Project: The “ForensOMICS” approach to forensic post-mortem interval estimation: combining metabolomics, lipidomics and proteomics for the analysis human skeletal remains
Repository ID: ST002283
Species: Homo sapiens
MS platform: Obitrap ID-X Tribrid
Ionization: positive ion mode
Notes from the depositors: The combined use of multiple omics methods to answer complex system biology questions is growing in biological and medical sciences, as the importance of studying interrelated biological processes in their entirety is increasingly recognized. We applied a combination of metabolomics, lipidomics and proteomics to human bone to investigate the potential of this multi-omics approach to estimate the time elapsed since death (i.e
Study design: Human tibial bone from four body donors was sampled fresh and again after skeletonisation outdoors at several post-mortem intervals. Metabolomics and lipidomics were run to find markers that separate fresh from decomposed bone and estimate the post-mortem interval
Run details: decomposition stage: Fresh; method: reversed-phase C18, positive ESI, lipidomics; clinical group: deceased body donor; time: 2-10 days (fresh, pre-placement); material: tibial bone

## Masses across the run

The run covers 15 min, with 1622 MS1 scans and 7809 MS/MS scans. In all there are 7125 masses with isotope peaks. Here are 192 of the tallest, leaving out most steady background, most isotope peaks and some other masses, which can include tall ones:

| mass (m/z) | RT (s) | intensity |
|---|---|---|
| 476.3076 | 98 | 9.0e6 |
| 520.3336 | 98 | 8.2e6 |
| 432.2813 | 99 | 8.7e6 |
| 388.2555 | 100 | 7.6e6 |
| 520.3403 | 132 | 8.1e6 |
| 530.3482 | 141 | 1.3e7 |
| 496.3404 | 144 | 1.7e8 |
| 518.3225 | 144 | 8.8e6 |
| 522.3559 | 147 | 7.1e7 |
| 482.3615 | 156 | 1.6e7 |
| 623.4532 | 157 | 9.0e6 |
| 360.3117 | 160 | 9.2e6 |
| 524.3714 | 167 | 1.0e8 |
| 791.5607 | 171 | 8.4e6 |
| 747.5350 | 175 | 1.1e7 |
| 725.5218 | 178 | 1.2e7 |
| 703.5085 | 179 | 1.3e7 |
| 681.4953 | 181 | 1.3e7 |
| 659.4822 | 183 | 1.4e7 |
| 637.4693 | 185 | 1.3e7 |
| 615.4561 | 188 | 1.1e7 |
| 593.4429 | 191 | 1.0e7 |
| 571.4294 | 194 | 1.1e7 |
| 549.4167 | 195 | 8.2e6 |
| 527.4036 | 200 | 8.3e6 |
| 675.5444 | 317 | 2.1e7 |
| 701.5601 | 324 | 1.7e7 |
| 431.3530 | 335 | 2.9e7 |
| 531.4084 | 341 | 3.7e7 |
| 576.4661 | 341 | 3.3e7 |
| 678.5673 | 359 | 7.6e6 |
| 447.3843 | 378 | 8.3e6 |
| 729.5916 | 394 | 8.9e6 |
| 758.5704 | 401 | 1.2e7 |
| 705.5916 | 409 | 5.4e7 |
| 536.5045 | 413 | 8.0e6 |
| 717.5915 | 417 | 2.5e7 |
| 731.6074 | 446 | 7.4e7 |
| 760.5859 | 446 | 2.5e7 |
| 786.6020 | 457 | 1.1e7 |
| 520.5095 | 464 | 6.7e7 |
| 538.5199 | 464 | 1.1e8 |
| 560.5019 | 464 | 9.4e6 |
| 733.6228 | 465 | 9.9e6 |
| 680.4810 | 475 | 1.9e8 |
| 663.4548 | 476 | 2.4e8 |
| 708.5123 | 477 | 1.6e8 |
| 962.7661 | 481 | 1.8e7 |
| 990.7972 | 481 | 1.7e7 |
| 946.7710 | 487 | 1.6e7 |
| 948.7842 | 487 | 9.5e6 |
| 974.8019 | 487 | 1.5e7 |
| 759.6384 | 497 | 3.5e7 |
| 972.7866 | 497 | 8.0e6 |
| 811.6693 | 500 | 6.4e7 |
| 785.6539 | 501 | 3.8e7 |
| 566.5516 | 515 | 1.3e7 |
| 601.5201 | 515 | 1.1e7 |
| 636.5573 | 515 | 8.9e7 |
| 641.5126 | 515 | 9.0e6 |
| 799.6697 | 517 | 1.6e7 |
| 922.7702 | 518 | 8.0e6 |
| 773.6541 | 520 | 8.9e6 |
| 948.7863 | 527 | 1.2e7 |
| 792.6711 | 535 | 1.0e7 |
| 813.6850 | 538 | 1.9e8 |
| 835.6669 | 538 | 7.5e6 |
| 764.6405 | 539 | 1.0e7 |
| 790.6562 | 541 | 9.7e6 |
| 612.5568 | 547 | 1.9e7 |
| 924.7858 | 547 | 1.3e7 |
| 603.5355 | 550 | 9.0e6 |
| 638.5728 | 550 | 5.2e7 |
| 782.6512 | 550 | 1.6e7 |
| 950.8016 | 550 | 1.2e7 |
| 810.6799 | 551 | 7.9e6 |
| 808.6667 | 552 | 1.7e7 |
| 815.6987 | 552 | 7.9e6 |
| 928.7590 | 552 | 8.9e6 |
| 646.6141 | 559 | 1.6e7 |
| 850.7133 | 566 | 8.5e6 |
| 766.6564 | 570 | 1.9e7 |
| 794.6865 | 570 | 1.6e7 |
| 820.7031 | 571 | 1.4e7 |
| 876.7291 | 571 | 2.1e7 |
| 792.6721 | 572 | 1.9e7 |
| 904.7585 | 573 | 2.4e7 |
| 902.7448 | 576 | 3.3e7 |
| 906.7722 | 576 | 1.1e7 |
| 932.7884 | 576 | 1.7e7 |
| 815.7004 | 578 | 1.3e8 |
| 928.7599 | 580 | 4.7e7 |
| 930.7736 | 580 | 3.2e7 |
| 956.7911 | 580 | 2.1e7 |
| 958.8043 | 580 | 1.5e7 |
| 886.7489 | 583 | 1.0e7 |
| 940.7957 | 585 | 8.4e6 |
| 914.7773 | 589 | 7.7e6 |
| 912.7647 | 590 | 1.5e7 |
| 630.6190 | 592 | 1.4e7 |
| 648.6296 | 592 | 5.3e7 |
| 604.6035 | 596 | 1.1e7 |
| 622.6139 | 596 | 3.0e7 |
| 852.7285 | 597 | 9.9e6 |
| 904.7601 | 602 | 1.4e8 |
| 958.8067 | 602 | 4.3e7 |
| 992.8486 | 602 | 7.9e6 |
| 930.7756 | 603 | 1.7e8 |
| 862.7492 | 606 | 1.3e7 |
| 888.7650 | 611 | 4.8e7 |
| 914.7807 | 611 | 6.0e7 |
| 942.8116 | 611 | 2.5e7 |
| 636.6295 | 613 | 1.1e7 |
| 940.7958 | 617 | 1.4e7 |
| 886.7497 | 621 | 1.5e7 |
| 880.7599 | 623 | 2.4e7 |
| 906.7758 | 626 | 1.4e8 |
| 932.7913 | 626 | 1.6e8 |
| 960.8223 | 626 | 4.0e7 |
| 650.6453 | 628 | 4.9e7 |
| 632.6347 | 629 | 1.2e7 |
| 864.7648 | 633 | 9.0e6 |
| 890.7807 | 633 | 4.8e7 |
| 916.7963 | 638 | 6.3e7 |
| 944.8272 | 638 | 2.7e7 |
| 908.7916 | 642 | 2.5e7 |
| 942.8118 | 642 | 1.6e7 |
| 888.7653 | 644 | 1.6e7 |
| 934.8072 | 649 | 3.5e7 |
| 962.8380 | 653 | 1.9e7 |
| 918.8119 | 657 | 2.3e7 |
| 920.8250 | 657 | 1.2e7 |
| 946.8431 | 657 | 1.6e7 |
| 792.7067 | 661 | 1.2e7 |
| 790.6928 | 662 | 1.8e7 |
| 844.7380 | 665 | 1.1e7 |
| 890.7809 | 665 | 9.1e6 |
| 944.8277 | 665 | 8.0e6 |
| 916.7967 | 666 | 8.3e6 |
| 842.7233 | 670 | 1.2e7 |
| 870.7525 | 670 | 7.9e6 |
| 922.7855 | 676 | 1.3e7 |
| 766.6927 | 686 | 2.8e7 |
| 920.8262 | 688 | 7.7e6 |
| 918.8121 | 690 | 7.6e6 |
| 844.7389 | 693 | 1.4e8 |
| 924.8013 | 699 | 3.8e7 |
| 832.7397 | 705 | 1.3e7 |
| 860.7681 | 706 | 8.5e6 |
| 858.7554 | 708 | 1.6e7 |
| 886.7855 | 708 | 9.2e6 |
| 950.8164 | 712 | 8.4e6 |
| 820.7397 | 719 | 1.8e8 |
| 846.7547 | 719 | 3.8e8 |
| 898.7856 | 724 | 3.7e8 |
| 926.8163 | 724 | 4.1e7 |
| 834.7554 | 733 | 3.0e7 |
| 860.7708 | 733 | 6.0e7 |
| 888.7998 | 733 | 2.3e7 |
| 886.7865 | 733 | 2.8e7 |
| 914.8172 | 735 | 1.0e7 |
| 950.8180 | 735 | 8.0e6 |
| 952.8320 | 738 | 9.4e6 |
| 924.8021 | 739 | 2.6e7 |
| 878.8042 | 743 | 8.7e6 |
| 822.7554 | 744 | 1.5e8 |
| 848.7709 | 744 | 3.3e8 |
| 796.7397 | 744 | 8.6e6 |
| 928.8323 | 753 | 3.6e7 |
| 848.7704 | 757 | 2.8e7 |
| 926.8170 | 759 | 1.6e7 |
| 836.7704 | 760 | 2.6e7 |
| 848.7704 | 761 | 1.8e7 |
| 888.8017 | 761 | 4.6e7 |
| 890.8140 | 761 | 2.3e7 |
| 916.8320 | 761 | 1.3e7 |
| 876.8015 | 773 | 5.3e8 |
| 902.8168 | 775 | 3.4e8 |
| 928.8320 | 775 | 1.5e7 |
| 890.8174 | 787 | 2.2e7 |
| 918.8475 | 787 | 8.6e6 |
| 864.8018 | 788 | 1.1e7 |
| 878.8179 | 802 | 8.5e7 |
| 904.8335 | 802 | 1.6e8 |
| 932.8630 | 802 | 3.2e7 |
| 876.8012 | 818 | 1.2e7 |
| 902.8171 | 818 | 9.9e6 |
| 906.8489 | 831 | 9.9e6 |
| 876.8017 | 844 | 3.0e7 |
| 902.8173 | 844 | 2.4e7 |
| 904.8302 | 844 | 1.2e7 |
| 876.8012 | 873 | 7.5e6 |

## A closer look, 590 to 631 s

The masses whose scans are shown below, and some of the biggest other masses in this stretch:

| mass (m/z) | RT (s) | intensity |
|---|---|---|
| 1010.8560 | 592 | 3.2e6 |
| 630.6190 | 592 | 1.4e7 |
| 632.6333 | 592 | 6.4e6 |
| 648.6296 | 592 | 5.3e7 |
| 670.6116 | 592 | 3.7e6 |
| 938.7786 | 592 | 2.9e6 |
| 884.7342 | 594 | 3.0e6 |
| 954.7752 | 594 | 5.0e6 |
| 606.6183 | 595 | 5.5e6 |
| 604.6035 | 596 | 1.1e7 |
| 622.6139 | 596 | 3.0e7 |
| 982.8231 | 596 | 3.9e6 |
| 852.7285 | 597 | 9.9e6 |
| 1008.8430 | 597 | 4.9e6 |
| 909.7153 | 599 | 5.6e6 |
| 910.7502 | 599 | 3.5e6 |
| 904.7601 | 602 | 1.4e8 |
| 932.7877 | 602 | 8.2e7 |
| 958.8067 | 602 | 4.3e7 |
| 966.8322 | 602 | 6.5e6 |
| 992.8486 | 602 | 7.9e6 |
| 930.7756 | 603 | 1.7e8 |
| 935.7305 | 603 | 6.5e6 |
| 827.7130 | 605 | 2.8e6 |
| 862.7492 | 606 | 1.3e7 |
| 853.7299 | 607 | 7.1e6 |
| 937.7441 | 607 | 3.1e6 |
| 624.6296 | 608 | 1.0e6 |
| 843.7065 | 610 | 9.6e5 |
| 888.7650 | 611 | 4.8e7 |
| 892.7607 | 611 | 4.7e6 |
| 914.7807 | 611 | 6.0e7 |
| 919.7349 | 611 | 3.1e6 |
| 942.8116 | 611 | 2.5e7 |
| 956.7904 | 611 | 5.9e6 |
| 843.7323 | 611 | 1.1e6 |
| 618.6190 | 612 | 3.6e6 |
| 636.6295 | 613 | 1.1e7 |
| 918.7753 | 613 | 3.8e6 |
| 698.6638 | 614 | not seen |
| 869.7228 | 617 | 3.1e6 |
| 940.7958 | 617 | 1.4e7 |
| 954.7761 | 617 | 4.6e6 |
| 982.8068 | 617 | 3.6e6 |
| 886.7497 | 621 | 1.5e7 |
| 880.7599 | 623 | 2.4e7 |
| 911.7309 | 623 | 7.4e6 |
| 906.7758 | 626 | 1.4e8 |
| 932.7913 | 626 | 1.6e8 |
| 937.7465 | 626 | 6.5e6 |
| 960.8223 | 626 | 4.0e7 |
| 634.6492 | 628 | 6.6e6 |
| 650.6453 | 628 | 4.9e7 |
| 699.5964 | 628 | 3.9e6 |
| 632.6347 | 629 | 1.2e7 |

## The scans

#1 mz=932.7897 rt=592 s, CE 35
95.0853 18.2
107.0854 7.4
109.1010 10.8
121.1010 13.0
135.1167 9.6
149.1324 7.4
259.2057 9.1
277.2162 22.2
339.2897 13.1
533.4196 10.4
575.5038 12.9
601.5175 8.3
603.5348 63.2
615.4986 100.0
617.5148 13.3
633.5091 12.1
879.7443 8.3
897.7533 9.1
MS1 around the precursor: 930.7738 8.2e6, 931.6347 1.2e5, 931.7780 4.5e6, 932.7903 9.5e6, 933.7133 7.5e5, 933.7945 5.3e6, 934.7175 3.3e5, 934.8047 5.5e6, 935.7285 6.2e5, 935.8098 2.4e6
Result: Best ion formula, uncertain: C57H106NO8+.
Annotated peaks: 95.0853 C7H11+ | 107.0854 C8H11+ | 109.1010 C8H13+ | 121.1010 C9H13+ | 135.1167 C10H15+ | 149.1324 C11H17+ | 259.2057 C18H27O+ | 277.2162 C18H29O2+ | 339.2897 C21H39O3+ | 533.4196 C33H57O5+ | 575.5038 C37H67O4+ | 601.5175 C39H69O4+ | 603.5348 C39H71O4+ | 615.4986 C39H67O5+ | 617.5148 C39H69O5+ | 633.5091 C39H69O6+ | 879.7443 C57H99O6+ loss of 2 H2O + NH3 | 897.7533 C57H101O7+ loss of H2O + NH3

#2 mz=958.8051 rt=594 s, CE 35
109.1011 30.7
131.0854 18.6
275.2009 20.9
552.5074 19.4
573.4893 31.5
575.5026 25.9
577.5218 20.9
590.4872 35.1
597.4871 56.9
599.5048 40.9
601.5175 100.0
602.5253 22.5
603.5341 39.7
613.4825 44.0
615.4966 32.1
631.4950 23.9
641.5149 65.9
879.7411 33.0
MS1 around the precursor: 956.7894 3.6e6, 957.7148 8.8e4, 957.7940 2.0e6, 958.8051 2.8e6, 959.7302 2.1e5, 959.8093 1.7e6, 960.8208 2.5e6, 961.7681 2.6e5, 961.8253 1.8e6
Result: Best ion formula, uncertain: C59H108NO8+. This scan alone may not settle the call.
Annotated peaks: 109.1011 C8H13+ | 131.0854 C10H11+ | 275.2009 C18H27O2+ | 573.4893 C37H65O4+ | 575.5026 C37H67O4+ | 577.5218 C40H67NO+• | 597.4871 C39H65O4+ | 599.5048 C39H67O4+ | 601.5175 C39H69O4+ | 602.5253 C39H70O4+• | 603.5341 C39H71O4+ | 613.4825 C39H65O5+ | 615.4966 C39H67O5+ | 631.4950 C39H67O6+ | 641.5149 C41H69O5+ | 879.7411 C57H99O6+

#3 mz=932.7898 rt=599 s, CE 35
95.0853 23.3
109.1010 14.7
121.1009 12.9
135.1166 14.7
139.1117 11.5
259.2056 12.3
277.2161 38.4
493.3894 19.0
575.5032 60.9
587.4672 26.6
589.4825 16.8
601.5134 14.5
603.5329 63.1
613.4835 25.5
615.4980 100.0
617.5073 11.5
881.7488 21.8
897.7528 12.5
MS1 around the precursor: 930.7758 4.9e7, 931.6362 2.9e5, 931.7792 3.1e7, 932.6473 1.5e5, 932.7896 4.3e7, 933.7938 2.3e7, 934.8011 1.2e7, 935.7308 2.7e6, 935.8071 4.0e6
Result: Best ion formula, uncertain: C57H106NO8+. Likely class: Glycerolipids.
Annotated peaks: 95.0853 C7H11+ | 109.1010 C8H13+ | 121.1009 C9H13+ | 135.1166 C10H15+ | 139.1117 C9H15O+ | 259.2056 C18H27O+ | 277.2161 C18H29O2+ | 493.3894 C30H53O5+ | 575.5032 C37H67O4+ | 587.4672 C37H63O5+ | 589.4825 C37H65O5+ | 603.5329 C39H71O4+ | 615.4980 C39H67O5+ | 881.7488 C56H99NO6+• | 897.7528 C57H101O7+ loss of H2O + NH3

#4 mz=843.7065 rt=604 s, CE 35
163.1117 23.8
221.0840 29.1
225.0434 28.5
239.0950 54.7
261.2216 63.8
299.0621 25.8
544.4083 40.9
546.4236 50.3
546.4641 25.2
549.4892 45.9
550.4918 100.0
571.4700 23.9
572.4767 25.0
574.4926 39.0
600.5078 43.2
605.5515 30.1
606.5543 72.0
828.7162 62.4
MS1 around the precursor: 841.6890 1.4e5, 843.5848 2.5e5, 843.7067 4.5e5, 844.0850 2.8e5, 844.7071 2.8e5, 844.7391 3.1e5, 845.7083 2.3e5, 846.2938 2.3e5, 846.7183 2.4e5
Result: Fragments with one fitting formula: 163.1117 C11H15O+. The spectrum may be mixed.

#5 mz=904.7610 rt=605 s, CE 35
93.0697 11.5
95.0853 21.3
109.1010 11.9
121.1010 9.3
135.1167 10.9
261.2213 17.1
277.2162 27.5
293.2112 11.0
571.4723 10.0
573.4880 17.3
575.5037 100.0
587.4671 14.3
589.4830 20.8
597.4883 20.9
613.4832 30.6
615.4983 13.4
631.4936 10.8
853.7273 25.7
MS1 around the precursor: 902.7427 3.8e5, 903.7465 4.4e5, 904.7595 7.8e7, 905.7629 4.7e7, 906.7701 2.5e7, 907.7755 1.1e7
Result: Best ion formula, uncertain: C55H102NO8+.
Annotated peaks: 93.0697 C7H9+ | 95.0853 C7H11+ | 109.1010 C8H13+ | 121.1010 C9H13+ | 135.1167 C10H15+ | 261.2213 C18H29O+ | 277.2162 C18H29O2+ | 293.2112 C18H29O3+ | 571.4723 C37H63O4+ | 573.4880 C37H65O4+ | 575.5037 C37H67O4+ | 587.4671 C37H63O5+ | 589.4830 C37H65O5+ | 615.4983 C39H67O5+ | 631.4936 C39H67O6+

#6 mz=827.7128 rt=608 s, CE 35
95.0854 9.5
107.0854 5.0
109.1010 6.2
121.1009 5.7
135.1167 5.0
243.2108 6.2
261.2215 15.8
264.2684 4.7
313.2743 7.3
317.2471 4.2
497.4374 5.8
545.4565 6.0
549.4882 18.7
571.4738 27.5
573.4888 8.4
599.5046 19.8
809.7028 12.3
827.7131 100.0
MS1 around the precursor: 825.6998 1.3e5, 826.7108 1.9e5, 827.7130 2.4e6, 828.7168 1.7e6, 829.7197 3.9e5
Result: C53H95O6+; most likely C53H94O6 as [M+H]+. No structure assigned. Likely class: Glycerolipids.
Annotated peaks: 95.0854 C7H11+ | 107.0854 C8H11+ | 109.1010 C8H13+ | 121.1009 C9H13+ | 135.1167 C10H15+ | 243.2108 C18H27+ | 261.2215 C18H29O+ | 313.2743 C19H37O3+ | 317.2471 C21H33O2+ | 545.4565 C35H61O4+ | 549.4882 C35H65O4+ | 571.4738 C37H63O4+ | 573.4888 C37H65O4+ | 599.5046 C39H67O4+ | 809.7028 C53H93O5+ loss of H2O | 827.7131 precursor

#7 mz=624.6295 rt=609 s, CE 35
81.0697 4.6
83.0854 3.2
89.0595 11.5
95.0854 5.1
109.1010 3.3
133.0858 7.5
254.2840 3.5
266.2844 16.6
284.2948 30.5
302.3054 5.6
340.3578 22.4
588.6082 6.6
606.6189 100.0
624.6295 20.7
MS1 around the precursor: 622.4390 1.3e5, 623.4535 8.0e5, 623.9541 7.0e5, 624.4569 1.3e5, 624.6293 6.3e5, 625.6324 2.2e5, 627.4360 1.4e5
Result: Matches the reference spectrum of Cer 40:0;O2: C40H81NO3, ion [M+H]+. (ceramide).
Annotated peaks: 95.0854 C7H11+ | 109.1010 C8H13+ | 254.2840 C17H36N+ | 266.2844 C18H36N+ | 284.2948 C18H38NO+ | 302.3054 C18H40NO2+ | 340.3578 C22H46NO+ | 588.6082 C40H78NO+ loss of 2 H2O | 606.6189 C40H80NO2+ loss of H2O | 624.6295 precursor

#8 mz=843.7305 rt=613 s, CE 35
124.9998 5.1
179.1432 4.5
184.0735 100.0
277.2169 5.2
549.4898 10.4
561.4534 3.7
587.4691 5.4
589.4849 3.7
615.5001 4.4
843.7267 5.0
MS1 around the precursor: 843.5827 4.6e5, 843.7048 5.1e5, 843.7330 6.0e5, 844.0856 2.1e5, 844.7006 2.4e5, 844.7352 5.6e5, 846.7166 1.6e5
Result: [M+H]+ of SM 44:1;O2, C49H99N2O6P.
Annotated peaks: 124.9998 C2H6O4P+ | 179.1432 C12H19O+ | 184.0735 C5H15NO4P+ | 277.2169 C18H29O2+ | 843.7267 precursor

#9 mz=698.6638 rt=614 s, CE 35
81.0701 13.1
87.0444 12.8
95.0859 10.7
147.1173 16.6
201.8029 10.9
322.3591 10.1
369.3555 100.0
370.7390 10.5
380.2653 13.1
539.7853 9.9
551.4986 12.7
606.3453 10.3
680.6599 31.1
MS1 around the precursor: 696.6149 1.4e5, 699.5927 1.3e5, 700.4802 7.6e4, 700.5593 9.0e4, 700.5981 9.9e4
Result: Best ion formula, uncertain: C43H88NO5+. This scan alone may not settle the call. Much of the strong signal is not assigned to this ion.

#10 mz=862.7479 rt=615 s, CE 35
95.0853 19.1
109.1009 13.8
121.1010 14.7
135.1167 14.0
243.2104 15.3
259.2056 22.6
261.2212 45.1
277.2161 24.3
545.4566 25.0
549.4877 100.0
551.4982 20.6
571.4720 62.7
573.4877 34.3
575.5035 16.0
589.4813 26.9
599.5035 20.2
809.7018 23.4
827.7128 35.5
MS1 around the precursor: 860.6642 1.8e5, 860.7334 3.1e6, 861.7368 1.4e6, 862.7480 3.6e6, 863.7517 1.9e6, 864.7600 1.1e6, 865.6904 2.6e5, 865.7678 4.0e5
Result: C53H100NO7+; most likely C53H96O7 as [M+NH4]+. No structure assigned. Likely class: Glycerolipids.
Annotated peaks: 95.0853 C7H11+ | 109.1009 C8H13+ | 121.1010 C9H13+ | 135.1167 C10H15+ | 243.2104 C18H27+ | 259.2056 C18H27O+ | 261.2212 C18H29O+ | 277.2161 C18H29O2+ | 545.4566 C35H61O4+ | 549.4877 C35H65O4+ | 573.4877 C37H65O4+ | 575.5035 C37H67O4+ | 589.4813 C37H65O5+ | 809.7018 C53H93O5+ loss of 2 H2O + NH3 | 827.7128 C53H95O6+ loss of H2O + NH3

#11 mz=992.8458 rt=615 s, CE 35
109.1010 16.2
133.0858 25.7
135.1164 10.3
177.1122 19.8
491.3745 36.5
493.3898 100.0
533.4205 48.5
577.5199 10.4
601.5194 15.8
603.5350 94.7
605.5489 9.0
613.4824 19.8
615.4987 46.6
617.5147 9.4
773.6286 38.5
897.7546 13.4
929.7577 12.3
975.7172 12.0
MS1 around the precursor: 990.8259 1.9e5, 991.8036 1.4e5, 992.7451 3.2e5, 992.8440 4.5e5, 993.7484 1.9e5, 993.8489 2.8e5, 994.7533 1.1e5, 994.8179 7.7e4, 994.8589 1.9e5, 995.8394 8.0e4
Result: Fragments with one fitting formula: 135.1164 C10H15+, 133.0858 C6H13O3+, 109.1010 C8H13+. Commonly read as 133.0858 (polyethylene glycol unit), though other structures fit.

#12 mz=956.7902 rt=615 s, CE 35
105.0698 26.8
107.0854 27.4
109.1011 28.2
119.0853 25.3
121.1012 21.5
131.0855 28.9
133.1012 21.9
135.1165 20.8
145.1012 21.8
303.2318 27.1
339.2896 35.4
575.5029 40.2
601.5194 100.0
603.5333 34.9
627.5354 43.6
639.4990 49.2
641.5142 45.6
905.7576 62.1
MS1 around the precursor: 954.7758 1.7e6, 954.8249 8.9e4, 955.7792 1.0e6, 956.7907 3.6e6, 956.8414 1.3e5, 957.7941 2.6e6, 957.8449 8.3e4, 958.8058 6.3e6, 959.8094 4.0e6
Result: C59H106NO8+; most likely C59H102O8 as [M+NH4]+. No structure assigned.
Annotated peaks: 105.0698 C8H9+ | 107.0854 C8H11+ | 109.1011 C8H13+ | 119.0853 C9H11+ | 121.1012 C9H13+ | 131.0855 C10H11+ | 133.1012 C10H13+ | 135.1165 C10H15+ | 145.1012 C11H13+ | 303.2318 C20H31O2+ | 339.2896 C21H39O3+ | 575.5029 C37H67O4+ | 601.5194 C39H69O4+ | 603.5333 C39H71O4+ | 627.5354 C41H71O4+ | 639.4990 C41H67O5+ | 641.5142 C41H69O5+

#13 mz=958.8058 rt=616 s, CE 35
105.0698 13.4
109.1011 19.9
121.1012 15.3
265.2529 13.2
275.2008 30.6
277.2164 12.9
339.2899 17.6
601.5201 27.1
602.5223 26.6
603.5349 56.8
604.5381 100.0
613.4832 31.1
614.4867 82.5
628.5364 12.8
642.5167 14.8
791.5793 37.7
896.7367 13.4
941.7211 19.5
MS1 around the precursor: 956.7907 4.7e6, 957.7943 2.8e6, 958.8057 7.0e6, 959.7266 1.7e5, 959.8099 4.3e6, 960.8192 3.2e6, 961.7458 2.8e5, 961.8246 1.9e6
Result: Best ion formula, uncertain: C59H108NO8+. This scan alone may not settle the call.

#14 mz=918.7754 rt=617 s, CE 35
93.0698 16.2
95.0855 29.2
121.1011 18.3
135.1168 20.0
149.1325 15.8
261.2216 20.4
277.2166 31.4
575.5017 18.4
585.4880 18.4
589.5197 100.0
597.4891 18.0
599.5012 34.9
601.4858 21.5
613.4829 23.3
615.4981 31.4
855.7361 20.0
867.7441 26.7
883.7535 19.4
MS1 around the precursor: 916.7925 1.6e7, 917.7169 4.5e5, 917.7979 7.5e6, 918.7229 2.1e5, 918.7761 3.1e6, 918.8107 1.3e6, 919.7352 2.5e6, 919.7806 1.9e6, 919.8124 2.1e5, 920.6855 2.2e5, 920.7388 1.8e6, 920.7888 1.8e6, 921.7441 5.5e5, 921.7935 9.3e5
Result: Best ion formula, uncertain: C56H104NO8+.
Annotated peaks: 93.0698 C7H9+ | 95.0855 C7H11+ | 121.1011 C9H13+ | 135.1168 C10H15+ | 149.1325 C11H17+ | 261.2216 C18H29O+ | 277.2166 C18H29O2+ | 575.5017 C37H67O4+ | 585.4880 C38H65O4+ | 589.5197 C38H69O4+ | 599.5012 C39H67O4+ | 615.4981 C39H67O5+

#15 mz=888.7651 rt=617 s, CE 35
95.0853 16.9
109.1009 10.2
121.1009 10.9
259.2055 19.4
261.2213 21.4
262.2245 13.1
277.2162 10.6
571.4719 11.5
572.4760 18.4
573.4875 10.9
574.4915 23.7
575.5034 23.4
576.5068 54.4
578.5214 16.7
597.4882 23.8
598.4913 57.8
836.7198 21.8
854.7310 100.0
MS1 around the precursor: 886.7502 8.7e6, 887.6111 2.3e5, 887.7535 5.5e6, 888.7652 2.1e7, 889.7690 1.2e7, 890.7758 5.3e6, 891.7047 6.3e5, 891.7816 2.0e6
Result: Ion formula C55H102NO7+; adduct and structure open.

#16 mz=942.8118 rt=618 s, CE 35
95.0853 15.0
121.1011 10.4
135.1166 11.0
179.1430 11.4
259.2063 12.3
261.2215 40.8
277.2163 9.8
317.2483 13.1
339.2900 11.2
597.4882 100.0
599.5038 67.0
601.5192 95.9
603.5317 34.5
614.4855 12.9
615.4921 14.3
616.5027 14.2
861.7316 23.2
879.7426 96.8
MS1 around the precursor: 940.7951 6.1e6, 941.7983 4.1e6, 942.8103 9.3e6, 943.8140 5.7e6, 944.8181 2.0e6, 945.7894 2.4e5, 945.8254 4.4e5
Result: C59H108NO7+; most likely C59H104O7 as [M+NH4]+. No structure assigned.
Annotated peaks: 95.0853 C7H11+ | 121.1011 C9H13+ | 135.1166 C10H15+ | 179.1430 C12H19O+ | 259.2063 C18H27O+ | 261.2215 C18H29O+ | 277.2163 C18H29O2+ | 317.2483 C21H33O2+ | 339.2900 C21H39O3+ | 597.4882 C39H65O4+ | 599.5038 C39H67O4+ | 601.5192 C39H69O4+ | 861.7316 C57H97O5+ | 879.7426 C57H99O6+

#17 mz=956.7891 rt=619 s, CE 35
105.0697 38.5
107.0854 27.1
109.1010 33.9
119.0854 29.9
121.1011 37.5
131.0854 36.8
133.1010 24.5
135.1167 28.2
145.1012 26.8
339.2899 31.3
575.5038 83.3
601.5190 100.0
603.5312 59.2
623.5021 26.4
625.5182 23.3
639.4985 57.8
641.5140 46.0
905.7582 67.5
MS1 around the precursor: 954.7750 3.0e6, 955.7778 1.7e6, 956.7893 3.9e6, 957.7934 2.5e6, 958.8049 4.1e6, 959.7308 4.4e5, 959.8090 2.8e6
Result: Best ion formula, uncertain: C57H107NNaO8+. Another ion of the same compound would help confirm this.
Annotated peaks: 105.0697 C8H9+ | 107.0854 C8H11+ | 109.1010 C8H13+ | 119.0854 C9H11+ | 121.1011 C9H13+ | 131.0854 C10H11+ | 133.1010 C10H13+ | 135.1167 C10H15+ | 145.1012 C11H13+ | 339.2899 C21H39O3+ | 575.5038 C37H67O4+ | 601.5190 C39H69O4+ | 603.5312 C37H72NaO4+ | 623.5021 C39H68NaO4+ | 625.5182 C39H70NaO4+

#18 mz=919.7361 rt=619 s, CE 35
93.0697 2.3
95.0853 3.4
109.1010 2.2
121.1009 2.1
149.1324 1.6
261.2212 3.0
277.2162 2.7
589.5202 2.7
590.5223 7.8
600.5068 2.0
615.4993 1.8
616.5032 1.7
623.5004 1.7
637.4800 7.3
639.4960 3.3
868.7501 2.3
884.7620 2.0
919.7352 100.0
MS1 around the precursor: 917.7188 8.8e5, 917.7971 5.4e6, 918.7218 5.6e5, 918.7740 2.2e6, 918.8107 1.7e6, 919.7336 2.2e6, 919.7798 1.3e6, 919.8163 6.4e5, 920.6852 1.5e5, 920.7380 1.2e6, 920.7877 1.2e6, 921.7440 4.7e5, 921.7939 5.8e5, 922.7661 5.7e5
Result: Best ion formula, uncertain: C57H100NaO7+.
Annotated peaks: 93.0697 C7H9+ | 95.0853 C7H11+ | 109.1010 C8H13+ | 121.1009 C9H13+ | 149.1324 C11H17+ | 261.2212 C18H29O+ | 277.2162 C18H29O2+ | 589.5202 C38H69O4+ | 615.4993 C39H67O5+ | 623.5004 C39H68NaO4+ | 868.7501 C56H100O6+• | 919.7352 precursor

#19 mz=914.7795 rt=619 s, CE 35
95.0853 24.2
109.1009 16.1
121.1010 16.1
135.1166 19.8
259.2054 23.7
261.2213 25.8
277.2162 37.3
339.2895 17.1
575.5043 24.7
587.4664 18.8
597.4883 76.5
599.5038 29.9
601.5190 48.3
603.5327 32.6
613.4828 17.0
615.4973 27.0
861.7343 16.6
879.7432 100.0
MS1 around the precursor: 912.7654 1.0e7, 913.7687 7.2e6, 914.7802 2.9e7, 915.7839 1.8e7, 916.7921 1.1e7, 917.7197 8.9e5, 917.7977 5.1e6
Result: Ion formula C57H104NO7+; adduct and structure open. Likely class: Glycerolipids.
Annotated peaks: 95.0853 C7H11+ | 109.1009 C8H13+ | 121.1010 C9H13+ | 135.1166 C10H15+ | 259.2054 C18H27O+ | 261.2213 C18H29O+ | 277.2162 C18H29O2+ | 339.2895 C21H39O3+ | 575.5043 C37H67O4+ | 587.4664 C37H63O5+ | 597.4883 C39H65O4+ | 599.5038 C39H67O4+ | 601.5190 C39H69O4+ | 603.5327 C39H71O4+ | 613.4828 C39H65O5+ | 615.4973 C39H67O5+ | 861.7343 C57H97O5+ loss of 2 H2O + NH3 | 879.7432 C57H99O6+ loss of H2O + NH3

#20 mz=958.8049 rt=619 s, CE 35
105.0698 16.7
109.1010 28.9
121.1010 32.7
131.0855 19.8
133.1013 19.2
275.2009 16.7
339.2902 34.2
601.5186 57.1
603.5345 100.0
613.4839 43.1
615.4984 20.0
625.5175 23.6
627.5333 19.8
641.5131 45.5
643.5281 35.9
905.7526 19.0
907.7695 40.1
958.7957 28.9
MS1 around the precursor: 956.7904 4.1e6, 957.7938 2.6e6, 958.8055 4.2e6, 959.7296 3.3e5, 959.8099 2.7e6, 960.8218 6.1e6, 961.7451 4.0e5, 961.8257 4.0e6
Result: C59H108NO8+; most likely C59H104O8 as [M+NH4]+. No structure assigned. This scan alone may not settle the call.
Annotated peaks: 105.0698 C8H9+ | 109.1010 C8H13+ | 121.1010 C9H13+ | 131.0855 C10H11+ | 133.1013 C10H13+ | 275.2009 C18H27O2+ | 339.2902 C21H39O3+ | 601.5186 C39H69O4+ | 603.5345 C39H71O4+ | 613.4839 C39H65O5+ | 615.4984 C39H67O5+ | 625.5175 C41H69O4+ | 627.5333 C41H71O4+ | 641.5131 C41H69O5+ | 643.5281 C41H71O5+ | 958.7957 precursor

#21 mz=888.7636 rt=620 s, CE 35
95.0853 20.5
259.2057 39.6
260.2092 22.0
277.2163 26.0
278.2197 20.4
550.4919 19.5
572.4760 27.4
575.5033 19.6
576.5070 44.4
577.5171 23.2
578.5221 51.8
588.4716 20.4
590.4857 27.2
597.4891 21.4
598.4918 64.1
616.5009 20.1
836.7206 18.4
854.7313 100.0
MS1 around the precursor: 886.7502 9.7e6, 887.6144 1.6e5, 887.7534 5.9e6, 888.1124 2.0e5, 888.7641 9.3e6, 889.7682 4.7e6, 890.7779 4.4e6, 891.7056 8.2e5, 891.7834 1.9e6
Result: Ion formula C55H102NO7+; adduct and structure open.

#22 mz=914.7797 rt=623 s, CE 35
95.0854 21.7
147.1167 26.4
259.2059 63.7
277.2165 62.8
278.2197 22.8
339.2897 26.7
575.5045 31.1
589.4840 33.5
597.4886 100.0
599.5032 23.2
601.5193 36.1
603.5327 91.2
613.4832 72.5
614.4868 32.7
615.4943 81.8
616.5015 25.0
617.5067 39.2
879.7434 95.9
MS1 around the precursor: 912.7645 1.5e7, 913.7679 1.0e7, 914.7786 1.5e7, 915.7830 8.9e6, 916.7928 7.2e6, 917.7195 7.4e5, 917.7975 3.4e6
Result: Best ion formula, uncertain: C57H104NO7+.
Annotated peaks: 95.0854 C7H11+ | 147.1167 C11H15+ | 259.2059 C18H27O+ | 277.2165 C18H29O2+ | 339.2897 C21H39O3+ | 575.5045 C37H67O4+ | 589.4840 C37H65O5+ | 597.4886 C39H65O4+ | 599.5032 C39H67O4+ | 601.5193 C39H69O4+ | 603.5327 C39H71O4+ | 613.4832 C39H65O5+ | 879.7434 C57H99O6+ loss of H2O + NH3

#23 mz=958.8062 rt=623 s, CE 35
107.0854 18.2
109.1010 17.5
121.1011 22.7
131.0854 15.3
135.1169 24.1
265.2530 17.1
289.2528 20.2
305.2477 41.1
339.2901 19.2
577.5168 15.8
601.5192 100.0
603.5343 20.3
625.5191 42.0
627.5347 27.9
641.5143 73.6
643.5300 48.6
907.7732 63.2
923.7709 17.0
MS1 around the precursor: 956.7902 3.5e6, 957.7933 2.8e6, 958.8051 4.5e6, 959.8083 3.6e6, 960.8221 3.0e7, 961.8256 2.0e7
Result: Fragments with one fitting formula: 135.1169 C10H15+, 131.0854 C10H11+, 121.1011 C9H13+, 109.1010 C8H13+, 107.0854 C8H11+.

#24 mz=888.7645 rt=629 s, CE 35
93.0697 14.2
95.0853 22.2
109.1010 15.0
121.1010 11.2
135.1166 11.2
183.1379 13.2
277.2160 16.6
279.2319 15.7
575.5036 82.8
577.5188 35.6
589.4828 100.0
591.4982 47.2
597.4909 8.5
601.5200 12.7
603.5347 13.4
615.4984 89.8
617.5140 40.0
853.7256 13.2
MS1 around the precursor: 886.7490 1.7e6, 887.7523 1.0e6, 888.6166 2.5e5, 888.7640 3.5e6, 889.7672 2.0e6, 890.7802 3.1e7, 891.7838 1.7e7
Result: C55H102NO7+; most likely C55H98O7 as [M+NH4]+. No structure assigned. Likely class: Glycerolipids.
Annotated peaks: 93.0697 C7H9+ | 95.0853 C7H11+ | 109.1010 C8H13+ | 121.1010 C9H13+ | 135.1166 C10H15+ | 183.1379 C11H19O2+ | 277.2160 C18H29O2+ | 279.2319 C18H31O2+ | 575.5036 C37H67O4+ | 577.5188 C37H69O4+ | 589.4828 C37H65O5+ | 591.4982 C37H67O5+ | 601.5200 C39H69O4+ | 603.5347 C39H71O4+ | 615.4984 C39H67O5+ | 617.5140 C39H69O5+ | 853.7256 C55H97O6+ loss of H2O + NH3

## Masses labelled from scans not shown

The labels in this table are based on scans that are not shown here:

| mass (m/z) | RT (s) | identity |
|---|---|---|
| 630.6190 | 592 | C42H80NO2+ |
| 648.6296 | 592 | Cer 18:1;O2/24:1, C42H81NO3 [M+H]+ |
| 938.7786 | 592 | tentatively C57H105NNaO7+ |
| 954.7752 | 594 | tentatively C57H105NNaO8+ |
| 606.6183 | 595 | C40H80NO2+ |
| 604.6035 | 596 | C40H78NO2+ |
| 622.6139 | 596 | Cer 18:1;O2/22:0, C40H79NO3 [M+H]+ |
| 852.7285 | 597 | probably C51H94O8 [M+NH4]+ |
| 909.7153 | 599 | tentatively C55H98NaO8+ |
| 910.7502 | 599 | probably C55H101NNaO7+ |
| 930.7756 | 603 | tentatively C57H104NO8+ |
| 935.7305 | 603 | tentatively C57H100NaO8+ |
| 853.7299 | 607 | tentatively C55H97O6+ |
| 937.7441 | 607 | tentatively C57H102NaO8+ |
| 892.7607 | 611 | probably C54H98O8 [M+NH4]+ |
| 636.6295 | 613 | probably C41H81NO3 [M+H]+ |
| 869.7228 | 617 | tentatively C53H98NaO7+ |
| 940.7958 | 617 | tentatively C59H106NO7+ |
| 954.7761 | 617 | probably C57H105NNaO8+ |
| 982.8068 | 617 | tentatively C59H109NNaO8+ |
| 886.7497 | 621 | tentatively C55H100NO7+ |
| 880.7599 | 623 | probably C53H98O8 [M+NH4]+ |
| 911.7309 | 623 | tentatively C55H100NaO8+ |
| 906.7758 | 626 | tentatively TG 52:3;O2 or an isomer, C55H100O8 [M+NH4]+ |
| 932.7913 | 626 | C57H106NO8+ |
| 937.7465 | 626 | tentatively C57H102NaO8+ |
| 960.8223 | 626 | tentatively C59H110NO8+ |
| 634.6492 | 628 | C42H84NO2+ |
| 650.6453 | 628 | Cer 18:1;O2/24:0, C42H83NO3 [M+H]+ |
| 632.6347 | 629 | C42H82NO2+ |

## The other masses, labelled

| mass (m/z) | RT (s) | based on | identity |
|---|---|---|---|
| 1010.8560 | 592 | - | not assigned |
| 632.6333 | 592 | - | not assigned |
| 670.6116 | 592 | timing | probably [M+Na]+ of the molecule that gives 648.6296 (Cer 18:1;O2/24:1) |
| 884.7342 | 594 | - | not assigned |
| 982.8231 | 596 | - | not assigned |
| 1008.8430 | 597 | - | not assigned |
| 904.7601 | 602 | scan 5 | tentatively C55H102NO8+ |
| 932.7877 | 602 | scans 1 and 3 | tentatively C57H106NO8+ |
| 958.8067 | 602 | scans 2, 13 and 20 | probably C59H104O8 [M+NH4]+ |
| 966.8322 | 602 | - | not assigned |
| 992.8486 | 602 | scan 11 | not assigned |
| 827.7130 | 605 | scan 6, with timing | probably [M+H-H2O]+ of the molecule that gives 862.7492 (C53H96O7) |
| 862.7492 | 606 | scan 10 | probably C53H96O7 [M+NH4]+ |
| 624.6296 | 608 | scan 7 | putatively Cer 40:0;O2, C40H81NO3 [M+H]+ |
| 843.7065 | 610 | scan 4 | not assigned |
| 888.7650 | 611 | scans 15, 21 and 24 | probably C55H98O7 [M+NH4]+ |
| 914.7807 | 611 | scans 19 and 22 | C57H104NO7+ |
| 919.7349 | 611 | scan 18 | tentatively C57H100NaO7+ |
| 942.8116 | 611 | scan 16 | probably C59H104O7 [M+NH4]+ |
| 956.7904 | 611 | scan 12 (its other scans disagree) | probably C59H102O8 [M+NH4]+ |
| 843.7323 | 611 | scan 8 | SM 44:1;O2, C49H99N2O6P [M+H]+ |
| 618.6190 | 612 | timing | probably [M+H-H2O]+ of the molecule that gives 636.6295 (C41H81NO3) |
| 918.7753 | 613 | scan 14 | tentatively C56H104NO8+ |
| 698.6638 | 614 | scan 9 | tentatively C43H88NO5+ (the spectrum may be mixed) (not in the survey scan, so doubtful) |
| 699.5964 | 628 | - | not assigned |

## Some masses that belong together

- At 592 s, 2 masses probably come from one molecule, Cer 18:1;O2/24:1 (C42H81NO3): 648.6296 [M+H]+ and 670.6116 [M+Na]+.
- At 606 s, 2 masses probably come from one molecule, C53H96O7: 862.7492 [M+NH4]+ and 827.7130 [M+H-H2O]+.
- At 613 s, 2 masses probably come from one molecule, C41H81NO3: 636.6295 [M+H]+ and 618.6190 [M+H-H2O]+.